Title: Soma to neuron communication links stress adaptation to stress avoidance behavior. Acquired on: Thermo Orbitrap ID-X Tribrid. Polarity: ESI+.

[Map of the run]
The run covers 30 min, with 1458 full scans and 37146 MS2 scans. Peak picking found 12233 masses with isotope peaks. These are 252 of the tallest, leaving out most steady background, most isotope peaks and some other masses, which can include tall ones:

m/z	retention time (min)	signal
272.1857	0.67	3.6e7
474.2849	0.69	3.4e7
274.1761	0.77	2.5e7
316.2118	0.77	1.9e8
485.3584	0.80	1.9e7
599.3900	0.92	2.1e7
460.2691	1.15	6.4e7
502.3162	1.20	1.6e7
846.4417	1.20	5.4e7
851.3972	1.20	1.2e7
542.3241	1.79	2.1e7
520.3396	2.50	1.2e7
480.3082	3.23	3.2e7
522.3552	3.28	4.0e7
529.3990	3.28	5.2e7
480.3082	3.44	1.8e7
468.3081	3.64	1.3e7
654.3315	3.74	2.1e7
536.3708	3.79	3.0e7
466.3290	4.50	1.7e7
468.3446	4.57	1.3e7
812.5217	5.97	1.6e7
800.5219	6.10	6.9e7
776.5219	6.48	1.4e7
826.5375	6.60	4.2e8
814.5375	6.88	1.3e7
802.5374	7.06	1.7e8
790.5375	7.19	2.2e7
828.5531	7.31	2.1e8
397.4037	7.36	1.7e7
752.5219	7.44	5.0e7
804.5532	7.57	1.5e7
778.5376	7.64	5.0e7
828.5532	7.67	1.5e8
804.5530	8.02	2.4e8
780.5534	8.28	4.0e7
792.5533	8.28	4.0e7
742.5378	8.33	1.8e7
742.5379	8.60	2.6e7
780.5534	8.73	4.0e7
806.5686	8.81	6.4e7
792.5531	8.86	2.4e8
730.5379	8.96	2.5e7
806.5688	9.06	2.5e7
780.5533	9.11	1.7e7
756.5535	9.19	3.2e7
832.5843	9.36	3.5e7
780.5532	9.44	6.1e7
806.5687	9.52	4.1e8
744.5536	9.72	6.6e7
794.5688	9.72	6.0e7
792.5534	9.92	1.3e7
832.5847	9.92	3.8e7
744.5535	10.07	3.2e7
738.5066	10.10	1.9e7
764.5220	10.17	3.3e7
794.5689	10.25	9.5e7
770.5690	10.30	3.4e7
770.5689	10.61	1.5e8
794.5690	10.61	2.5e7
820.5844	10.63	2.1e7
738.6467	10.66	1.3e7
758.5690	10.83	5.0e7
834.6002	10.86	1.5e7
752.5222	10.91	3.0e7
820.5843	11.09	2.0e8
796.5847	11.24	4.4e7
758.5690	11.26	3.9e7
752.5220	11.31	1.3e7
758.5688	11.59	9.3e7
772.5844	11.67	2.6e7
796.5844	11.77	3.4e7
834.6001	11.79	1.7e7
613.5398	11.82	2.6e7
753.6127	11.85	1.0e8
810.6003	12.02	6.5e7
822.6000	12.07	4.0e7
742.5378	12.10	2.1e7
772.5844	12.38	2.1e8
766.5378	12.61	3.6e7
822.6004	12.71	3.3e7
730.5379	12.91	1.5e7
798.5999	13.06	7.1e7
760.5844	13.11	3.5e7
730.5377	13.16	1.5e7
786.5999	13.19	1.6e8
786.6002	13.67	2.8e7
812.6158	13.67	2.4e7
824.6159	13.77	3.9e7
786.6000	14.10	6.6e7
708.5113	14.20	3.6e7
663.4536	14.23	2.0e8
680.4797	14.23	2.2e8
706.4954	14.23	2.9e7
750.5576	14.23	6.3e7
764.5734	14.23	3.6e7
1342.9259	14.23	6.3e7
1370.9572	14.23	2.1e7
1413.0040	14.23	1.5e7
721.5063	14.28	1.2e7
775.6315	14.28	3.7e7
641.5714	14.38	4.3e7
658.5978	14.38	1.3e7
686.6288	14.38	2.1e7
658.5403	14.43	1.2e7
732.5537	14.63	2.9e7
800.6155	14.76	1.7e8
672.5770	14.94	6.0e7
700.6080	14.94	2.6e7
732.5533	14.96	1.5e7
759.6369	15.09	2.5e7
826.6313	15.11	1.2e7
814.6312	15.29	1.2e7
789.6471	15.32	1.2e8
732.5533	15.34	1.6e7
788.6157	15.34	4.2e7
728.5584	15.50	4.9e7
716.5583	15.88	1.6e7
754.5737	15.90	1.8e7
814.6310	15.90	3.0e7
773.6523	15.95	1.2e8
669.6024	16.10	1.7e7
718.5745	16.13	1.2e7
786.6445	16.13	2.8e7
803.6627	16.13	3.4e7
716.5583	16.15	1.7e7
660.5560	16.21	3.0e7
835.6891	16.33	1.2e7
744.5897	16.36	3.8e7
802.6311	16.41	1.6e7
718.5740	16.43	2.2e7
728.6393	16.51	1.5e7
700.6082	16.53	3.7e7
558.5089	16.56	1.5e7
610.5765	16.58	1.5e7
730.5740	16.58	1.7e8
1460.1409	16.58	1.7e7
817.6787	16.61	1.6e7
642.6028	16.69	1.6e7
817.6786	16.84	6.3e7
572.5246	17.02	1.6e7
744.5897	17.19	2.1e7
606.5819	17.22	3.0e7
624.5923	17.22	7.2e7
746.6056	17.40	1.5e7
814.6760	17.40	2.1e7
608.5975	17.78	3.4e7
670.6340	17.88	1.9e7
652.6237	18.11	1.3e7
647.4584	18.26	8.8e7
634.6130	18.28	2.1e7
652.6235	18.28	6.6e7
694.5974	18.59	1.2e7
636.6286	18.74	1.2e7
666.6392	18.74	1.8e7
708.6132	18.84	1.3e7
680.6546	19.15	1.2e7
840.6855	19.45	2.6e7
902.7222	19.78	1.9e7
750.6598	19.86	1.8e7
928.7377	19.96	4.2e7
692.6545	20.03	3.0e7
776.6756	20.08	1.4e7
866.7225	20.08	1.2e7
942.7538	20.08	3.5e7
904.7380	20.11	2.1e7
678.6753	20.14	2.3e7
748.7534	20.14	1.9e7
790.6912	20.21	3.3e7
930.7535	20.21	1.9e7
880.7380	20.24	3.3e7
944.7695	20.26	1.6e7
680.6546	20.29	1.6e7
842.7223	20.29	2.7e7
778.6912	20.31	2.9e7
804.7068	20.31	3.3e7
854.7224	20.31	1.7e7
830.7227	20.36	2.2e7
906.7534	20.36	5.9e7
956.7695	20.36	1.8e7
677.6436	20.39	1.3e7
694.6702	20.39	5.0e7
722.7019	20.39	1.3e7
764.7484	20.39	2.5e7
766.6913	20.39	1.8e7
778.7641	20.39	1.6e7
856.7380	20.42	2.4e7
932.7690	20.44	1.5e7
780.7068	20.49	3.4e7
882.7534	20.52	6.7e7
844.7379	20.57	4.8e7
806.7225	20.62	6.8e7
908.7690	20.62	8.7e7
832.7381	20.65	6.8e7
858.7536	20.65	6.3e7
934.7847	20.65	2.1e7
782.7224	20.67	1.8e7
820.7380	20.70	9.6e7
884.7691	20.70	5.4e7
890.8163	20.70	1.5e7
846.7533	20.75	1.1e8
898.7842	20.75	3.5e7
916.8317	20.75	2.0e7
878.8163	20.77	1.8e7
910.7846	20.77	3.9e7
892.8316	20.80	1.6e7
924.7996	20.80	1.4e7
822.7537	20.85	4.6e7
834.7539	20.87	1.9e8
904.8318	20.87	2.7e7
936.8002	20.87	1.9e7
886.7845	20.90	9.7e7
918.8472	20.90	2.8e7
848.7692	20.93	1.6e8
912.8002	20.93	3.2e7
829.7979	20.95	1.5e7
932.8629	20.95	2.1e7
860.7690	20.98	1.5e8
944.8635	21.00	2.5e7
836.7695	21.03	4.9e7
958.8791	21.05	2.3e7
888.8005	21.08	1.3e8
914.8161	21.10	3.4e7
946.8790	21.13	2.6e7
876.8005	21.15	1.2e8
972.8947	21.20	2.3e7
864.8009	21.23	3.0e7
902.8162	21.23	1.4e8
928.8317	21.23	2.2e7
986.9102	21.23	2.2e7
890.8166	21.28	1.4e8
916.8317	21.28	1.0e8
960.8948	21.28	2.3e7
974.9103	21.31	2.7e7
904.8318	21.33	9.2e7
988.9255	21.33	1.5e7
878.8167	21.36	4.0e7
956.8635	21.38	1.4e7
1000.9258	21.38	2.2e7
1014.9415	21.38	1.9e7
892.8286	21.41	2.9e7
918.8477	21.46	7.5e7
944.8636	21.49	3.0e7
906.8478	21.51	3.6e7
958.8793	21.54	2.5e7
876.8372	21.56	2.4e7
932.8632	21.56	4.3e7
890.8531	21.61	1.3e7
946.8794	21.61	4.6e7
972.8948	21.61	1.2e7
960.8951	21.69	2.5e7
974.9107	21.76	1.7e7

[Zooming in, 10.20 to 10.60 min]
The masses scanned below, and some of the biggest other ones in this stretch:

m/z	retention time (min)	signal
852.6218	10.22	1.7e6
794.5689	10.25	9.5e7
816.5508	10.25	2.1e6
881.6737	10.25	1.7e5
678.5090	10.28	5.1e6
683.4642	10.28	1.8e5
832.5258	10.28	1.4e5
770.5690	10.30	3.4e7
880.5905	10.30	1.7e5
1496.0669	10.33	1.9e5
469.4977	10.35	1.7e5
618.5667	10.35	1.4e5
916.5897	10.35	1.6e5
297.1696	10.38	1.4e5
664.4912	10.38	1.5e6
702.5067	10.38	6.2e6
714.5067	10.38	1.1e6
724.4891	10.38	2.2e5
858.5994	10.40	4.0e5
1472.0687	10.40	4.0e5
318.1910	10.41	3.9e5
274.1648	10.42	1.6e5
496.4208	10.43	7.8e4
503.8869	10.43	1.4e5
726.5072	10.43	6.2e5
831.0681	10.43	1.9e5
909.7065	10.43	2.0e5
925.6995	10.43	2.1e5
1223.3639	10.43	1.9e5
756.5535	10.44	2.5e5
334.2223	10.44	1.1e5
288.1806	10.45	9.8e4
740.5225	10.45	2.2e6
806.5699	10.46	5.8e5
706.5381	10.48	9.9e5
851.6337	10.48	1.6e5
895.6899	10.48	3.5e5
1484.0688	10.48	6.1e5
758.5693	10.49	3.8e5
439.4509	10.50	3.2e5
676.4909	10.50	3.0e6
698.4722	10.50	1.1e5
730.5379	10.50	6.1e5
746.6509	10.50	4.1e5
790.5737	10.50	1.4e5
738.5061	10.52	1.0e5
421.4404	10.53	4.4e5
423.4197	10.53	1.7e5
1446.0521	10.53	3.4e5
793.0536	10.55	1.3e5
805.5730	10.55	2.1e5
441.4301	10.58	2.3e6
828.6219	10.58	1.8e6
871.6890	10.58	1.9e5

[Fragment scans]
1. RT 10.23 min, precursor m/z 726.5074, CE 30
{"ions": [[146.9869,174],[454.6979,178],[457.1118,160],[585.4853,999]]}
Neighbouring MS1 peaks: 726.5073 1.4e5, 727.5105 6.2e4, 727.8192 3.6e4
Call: Ion C40H73NO8P+, likely [M+H]+ of C40H72NO8P; structure open. Likely class: Glycerophospholipids. This scan alone may not settle the call.
Assigned peaks:
585.4853 C38H65O4+

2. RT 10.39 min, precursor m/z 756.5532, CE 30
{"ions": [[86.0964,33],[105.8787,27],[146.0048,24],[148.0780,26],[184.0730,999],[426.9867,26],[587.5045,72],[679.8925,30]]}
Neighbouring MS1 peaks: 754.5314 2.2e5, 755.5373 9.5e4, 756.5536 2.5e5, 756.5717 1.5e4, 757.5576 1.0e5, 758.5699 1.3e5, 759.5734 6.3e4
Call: phosphatidylcholine; PC 34:3; C42H78NO8P; [M+H]+.
Assigned peaks:
184.0730 C5H15NO4P+

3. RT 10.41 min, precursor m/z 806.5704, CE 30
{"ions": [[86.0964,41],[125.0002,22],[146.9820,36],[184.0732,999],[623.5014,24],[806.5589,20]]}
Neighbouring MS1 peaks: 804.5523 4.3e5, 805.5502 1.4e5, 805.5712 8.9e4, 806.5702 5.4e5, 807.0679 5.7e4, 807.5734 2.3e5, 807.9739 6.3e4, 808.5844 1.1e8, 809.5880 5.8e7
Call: Ion C46H81NO8P+, likely [M+H]+ of C46H80NO8P; structure open. Likely class: Glycerophospholipids.
Assigned peaks:
806.5589 C46H81NO8P+ (precursor)
184.0732 C5H15NO4P+
86.0964 C5H12N+

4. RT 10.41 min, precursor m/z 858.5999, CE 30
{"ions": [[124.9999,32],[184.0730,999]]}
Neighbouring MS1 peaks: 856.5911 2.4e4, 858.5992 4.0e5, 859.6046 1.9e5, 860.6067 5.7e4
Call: Fragments are those of a phosphatidylcholine. Mass fits PC 42:8, C50H84NO8P, as [M+H]+.
Assigned peaks:
184.0730 C5H15NO4P+

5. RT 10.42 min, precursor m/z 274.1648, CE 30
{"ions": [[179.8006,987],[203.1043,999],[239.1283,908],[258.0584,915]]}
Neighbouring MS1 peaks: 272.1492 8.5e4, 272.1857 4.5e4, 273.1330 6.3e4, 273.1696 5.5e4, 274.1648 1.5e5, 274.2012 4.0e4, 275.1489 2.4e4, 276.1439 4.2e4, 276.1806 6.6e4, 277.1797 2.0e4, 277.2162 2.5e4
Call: Composition C13H24NO5+; not identified further. This scan alone may not settle the call.

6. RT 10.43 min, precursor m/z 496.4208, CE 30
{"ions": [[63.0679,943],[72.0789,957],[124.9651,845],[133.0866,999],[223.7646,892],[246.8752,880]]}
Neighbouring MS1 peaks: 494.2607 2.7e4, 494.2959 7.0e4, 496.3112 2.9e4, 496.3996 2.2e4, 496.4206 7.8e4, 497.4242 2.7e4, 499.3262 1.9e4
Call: Tentative composition C26H58NO7+. This scan alone may not settle the call. Some main peaks are unassigned, so the spectrum may be mixed.

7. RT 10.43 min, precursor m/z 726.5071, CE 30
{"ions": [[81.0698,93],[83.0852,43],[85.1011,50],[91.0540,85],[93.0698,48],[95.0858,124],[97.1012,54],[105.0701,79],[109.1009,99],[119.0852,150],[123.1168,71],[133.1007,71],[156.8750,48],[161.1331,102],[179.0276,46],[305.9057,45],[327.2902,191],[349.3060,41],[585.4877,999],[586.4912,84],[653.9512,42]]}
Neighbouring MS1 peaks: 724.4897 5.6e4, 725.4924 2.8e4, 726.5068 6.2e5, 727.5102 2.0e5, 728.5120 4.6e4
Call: Level 3: PE 35:4 | C40H72NO8P | [M+H]+. Sum composition; the individual chains are not resolved.
Assigned peaks:
585.4877 C38H65O4+
161.1331 C12H17+
133.1007 C10H13+
123.1168 C9H15+
119.0852 C9H11+
109.1009 C8H13+
105.0701 C8H9+
97.1012 C7H13+
95.0858 C7H11+
93.0698 C7H9+
91.0540 C7H7+
85.1011 C6H13+
83.0852 C6H11+
81.0698 C6H9+

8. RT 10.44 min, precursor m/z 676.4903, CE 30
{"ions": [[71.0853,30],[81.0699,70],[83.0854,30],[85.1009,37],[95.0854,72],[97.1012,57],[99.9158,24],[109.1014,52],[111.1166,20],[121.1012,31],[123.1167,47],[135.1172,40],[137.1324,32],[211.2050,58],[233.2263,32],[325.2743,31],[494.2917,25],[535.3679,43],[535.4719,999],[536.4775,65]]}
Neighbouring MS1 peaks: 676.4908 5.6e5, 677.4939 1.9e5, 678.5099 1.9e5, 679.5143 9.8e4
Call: Lipid: PE 31:1 (C36H70NO8P, [M+H]+). Only the total of carbons and double bonds is known.
Assigned peaks:
535.4719 C34H63O4+
211.2050 C14H27O+
135.1172 C10H15+
123.1167 C9H15+
109.1014 C8H13+
97.1012 C7H13+
95.0854 C7H11+
81.0699 C6H9+

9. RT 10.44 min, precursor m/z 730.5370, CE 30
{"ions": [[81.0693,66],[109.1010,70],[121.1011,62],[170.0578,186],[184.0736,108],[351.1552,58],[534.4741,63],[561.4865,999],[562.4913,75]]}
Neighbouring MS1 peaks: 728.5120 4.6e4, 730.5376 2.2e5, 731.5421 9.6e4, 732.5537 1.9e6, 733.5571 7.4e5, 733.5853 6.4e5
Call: Ion C40H77NO8P+, likely [M+H]+ of C40H76NO8P; structure open.
Candidates for C40H76NO8P [M+H]+, with the chance of each:
PE-NMe2(18:2(9Z,12Z)/15:0), CCCCCC=CCC=CCCCCCCCC(=O)OCC(COP(=O)(O)OCCN(C)C)OC(=O)CCCCCCCCCCCCCC (0.29)
PE-NMe2(15:0/18:2(9Z,12Z)), CCCCCC=CCC=CCCCCCCCC(=O)OC(COC(=O)CCCCCCCCCCCCCC)COP(=O)(O)OCCN(C)C (0.27)
other (0.44)
Assigned peaks:
561.4865 C36H65O4+
351.1552 C15H28O7P+
184.0736 C5H15NO4P+
170.0578 C4H13NO4P+
121.1011 C9H13+
109.1010 C8H13+
81.0693 C6H9+

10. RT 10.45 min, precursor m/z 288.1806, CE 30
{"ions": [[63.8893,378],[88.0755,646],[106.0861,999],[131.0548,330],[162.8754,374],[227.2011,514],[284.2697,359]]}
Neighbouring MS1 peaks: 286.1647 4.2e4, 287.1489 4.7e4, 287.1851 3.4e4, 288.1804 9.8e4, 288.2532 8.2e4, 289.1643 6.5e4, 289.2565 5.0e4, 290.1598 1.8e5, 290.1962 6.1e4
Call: Composition C14H26NO5+; not identified further. This scan alone may not settle the call. Some main peaks are unassigned, so the spectrum may be mixed.

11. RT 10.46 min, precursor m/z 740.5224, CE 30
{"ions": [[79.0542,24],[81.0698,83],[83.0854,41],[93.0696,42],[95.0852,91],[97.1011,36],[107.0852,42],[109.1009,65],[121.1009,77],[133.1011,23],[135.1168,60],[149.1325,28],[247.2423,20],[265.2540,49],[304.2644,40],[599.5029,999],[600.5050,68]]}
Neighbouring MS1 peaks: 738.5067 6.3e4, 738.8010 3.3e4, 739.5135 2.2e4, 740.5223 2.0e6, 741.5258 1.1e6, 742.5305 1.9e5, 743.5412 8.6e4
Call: Level 3: PE 36:4 | C41H74NO8P | [M+H]+.
Assigned peaks:
599.5029 C39H67O4+
135.1168 C10H15+
121.1009 C9H13+
109.1009 C8H13+
107.0852 C8H11+
95.0852 C7H11+
93.0696 C7H9+
83.0854 C6H11+
81.0698 C6H9+

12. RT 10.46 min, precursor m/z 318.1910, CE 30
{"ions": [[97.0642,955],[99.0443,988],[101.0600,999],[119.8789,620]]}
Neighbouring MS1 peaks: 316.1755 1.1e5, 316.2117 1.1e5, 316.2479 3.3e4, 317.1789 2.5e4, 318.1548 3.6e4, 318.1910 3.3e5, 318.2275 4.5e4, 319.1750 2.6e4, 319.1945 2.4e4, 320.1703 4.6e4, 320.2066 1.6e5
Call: Tentative composition C15H28NO6+.
Candidates for C15H24O6 [M+NH4]+, with the chance of each:
C=CCOC1C(C2COC(C)(C)O2)OC2OC(C)(C)OC21 (0.09)
C=CC(=O)OCCOCC(C)(C)COCCOC(=O)C=C (0.03)
other (0.88)
Assigned peaks:
101.0600 C5H9O2+
99.0443 C5H7O2+
97.0642 C6H9O+

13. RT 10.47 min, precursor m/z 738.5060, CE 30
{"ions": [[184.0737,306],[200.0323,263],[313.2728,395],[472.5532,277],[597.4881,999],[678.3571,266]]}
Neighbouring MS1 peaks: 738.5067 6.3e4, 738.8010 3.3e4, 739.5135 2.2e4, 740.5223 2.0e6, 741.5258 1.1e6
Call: Composition C41H73NO8P+; not identified further.
Assigned peaks:
597.4881 C39H65O4+
313.2728 C19H37O3+
200.0323 C4H11NO6P+
184.0737 C5H15NO4P+

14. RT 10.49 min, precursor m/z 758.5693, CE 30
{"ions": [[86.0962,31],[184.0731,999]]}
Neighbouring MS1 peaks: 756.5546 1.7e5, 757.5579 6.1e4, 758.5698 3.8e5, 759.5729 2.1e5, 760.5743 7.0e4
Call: Lipid: PC 34:2 (C42H80NO8P, [M+H]+). Only the total of carbons and double bonds is known.
Assigned peaks:
184.0731 C5H15NO4P+

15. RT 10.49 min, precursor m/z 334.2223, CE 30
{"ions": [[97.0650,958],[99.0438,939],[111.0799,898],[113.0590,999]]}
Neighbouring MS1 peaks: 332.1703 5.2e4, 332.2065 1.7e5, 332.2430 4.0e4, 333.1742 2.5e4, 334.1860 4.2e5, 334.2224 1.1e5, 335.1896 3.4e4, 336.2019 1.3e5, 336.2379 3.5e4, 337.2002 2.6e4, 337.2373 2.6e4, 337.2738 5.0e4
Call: Composition C16H32NO6+; not identified further.
Assigned peaks:
113.0590 C6H9O2+
111.0799 C7H11O+
99.0438 C5H7O2+
97.0650 C6H9O+

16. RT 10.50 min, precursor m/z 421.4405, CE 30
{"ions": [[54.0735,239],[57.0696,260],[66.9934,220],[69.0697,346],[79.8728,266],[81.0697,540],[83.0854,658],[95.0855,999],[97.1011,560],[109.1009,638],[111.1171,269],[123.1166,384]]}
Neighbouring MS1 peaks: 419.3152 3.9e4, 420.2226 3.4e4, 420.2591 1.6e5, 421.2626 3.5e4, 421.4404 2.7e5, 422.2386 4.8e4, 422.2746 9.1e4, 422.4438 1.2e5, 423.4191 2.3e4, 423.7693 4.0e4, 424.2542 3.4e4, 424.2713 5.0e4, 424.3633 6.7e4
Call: Composition C29H57O+; not identified further.
Candidates for C29H56O [M+H]+, with the chance of each:
nonacosa-20,23-dien-11-ol, CCCCCC=CCC=CCCCCCCCCC(O)CCCCCCCCCC (0.20)
nonacosa-20,23-dien-10-ol, CCCCCC=CCC=CCCCCCCCCCC(O)CCCCCCCCC (0.15)
cyclononacosanone, O=C1CCCCCCCCCCCCCCCCCCCCCCCCCCCC1 (0.04)
other (0.61)
Assigned peaks:
123.1166 C9H15+
111.1171 C8H15+
109.1009 C8H13+
97.1011 C7H13+
95.0855 C7H11+
83.0854 C6H11+
81.0697 C6H9+
69.0697 C5H9+
57.0696 C4H9+

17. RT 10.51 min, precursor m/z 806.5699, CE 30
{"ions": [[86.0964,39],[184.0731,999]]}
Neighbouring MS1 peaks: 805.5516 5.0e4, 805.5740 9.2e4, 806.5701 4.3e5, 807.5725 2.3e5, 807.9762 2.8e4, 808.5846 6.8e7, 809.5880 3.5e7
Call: PC 38:6, C46H80NO8P, [M+H]+; phosphatidylcholine by its class-specific fragments.
Assigned peaks:
184.0731 C5H15NO4P+

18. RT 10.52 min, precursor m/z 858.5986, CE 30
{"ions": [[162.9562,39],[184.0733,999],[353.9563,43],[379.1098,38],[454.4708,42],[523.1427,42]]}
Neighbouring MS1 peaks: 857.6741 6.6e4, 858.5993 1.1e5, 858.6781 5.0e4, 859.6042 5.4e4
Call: Lipid: PC 42:8 (C50H84NO8P, [M+H]+).
Assigned peaks:
184.0733 C5H15NO4P+

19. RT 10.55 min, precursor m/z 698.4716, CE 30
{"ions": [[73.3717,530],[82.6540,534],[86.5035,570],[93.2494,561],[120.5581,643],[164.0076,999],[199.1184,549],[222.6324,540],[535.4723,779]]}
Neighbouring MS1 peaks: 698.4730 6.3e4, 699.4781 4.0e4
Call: Elutes with scan 8, and the two masses fit one molecule, C36H70NO8P, as [M+H]+ there and [M+Na]+ here. So this ion is probably C36H70NNaO8P+.

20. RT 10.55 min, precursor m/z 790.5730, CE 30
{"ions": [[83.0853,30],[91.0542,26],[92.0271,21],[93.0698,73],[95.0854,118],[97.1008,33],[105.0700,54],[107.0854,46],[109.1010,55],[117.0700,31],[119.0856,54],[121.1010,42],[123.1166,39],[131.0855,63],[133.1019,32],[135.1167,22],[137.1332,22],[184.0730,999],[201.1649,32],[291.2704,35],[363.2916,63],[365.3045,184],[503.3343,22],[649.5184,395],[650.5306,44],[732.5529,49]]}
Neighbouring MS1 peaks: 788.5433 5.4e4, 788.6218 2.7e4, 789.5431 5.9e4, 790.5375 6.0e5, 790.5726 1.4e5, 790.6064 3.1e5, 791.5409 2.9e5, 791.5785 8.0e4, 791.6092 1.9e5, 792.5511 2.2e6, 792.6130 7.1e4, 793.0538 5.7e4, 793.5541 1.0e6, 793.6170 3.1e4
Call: Likely the lipid PC O-38:7 (C46H80NO7P, [M+H]+). This scan alone may not settle the call. The spectrum may be mixed.
Assigned peaks:
649.5184 C43H69O4+
365.3045 C23H41O3+
184.0730 C5H15NO4P+
131.0855 C10H11+
121.1010 C9H13+
119.0856 C9H11+
109.1010 C8H13+
107.0854 C8H11+
105.0700 C8H9+
95.0854 C7H11+
93.0698 C7H9+

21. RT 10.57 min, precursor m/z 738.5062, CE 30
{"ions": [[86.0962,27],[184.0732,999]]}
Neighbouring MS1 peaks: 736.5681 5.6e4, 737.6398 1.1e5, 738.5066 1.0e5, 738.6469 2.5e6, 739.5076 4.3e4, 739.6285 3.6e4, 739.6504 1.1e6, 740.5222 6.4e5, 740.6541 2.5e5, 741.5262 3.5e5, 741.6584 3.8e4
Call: Composition C41H73NO8P+; not identified further. This scan alone may not settle the call. The spectrum may be mixed.
Assigned peaks:
184.0732 C5H15NO4P+

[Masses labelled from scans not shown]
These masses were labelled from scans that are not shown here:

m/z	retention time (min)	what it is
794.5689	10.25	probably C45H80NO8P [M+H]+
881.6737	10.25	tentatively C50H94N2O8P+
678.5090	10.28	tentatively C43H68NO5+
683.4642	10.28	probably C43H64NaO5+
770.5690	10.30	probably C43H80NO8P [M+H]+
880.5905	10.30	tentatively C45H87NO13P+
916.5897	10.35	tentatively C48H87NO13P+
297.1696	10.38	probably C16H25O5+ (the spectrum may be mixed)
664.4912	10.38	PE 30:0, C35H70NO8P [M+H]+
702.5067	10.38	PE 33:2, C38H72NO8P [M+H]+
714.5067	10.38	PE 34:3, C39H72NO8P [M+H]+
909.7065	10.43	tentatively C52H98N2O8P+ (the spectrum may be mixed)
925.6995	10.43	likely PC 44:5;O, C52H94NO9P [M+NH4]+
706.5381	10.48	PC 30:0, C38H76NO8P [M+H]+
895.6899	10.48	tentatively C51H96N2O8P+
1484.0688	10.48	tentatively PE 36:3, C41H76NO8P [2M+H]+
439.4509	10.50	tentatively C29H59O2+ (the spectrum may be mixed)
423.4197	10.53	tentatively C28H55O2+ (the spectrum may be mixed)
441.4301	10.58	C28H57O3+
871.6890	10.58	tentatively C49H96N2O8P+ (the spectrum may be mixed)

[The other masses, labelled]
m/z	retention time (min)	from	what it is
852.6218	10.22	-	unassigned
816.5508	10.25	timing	probably [M+Na]+ of the molecule that gives 794.5689 (C45H80NO8P)
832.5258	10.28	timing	probably [M+K]+ of the molecule that gives 794.5689 (C45H80NO8P)
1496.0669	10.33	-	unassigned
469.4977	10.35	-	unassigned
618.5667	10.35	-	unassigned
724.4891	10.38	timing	probably [M+Na]+ of the molecule that gives 702.5067 (PE 33:2)
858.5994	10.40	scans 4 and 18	PC 42:8, C50H84NO8P [M+H]+
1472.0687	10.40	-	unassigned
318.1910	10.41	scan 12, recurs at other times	tentatively C15H28NO6+ (perhaps background, or a peak's tail)
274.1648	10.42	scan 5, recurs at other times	probably C13H24NO5+ (perhaps background, or a peak's tail)
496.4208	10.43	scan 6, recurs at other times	tentatively C26H58NO7+ (the spectrum may be mixed) (perhaps background, or a peak's tail)
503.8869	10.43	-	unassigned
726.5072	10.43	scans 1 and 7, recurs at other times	PE 35:4, C40H72NO8P [M+H]+ (perhaps background, or a peak's tail)
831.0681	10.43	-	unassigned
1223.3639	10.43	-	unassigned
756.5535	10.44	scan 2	PC 34:3, C42H78NO8P [M+H]+
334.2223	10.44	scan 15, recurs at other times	C16H32NO6+ (perhaps background, or a peak's tail)
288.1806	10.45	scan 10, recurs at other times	probably C14H26NO5+ (the spectrum may be mixed) (perhaps background, or a peak's tail)
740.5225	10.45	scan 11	PE 36:4, C41H74NO8P [M+H]+
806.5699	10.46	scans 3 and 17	PC 38:6, C46H80NO8P [M+H]+
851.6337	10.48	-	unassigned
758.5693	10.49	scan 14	PC 34:2, C42H80NO8P [M+H]+
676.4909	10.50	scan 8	PE 31:1, C36H70NO8P [M+H]+
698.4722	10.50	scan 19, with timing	probably [M+Na]+ of the molecule that gives 676.4909 (PE 31:1)
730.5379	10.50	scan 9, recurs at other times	probably C40H76NO8P [M+H]+ (perhaps background, or a peak's tail)
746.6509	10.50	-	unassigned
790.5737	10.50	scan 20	likely PC O-38:7, C46H80NO7P [M+H]+ (the spectrum may be mixed)
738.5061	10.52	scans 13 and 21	C41H73NO8P+
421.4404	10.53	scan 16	C29H57O+
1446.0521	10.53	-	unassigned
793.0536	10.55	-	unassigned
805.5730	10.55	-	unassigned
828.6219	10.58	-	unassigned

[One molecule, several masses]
- At 10.25 min, 3 masses probably come from one molecule, C45H80NO8P: 794.5689 [M+H]+, 816.5508 [M+Na]+ and 832.5258 [M+K]+.
- At 10.38 min, 2 masses probably come from one molecule, PE 33:2 (C38H72NO8P): 702.5067 [M+H]+ and 724.4891 [M+Na]+.
- At 10.50 min, 2 masses probably come from one molecule, PE 31:1 (C36H70NO8P): 676.4909 [M+H]+ and 698.4722 [M+Na]+.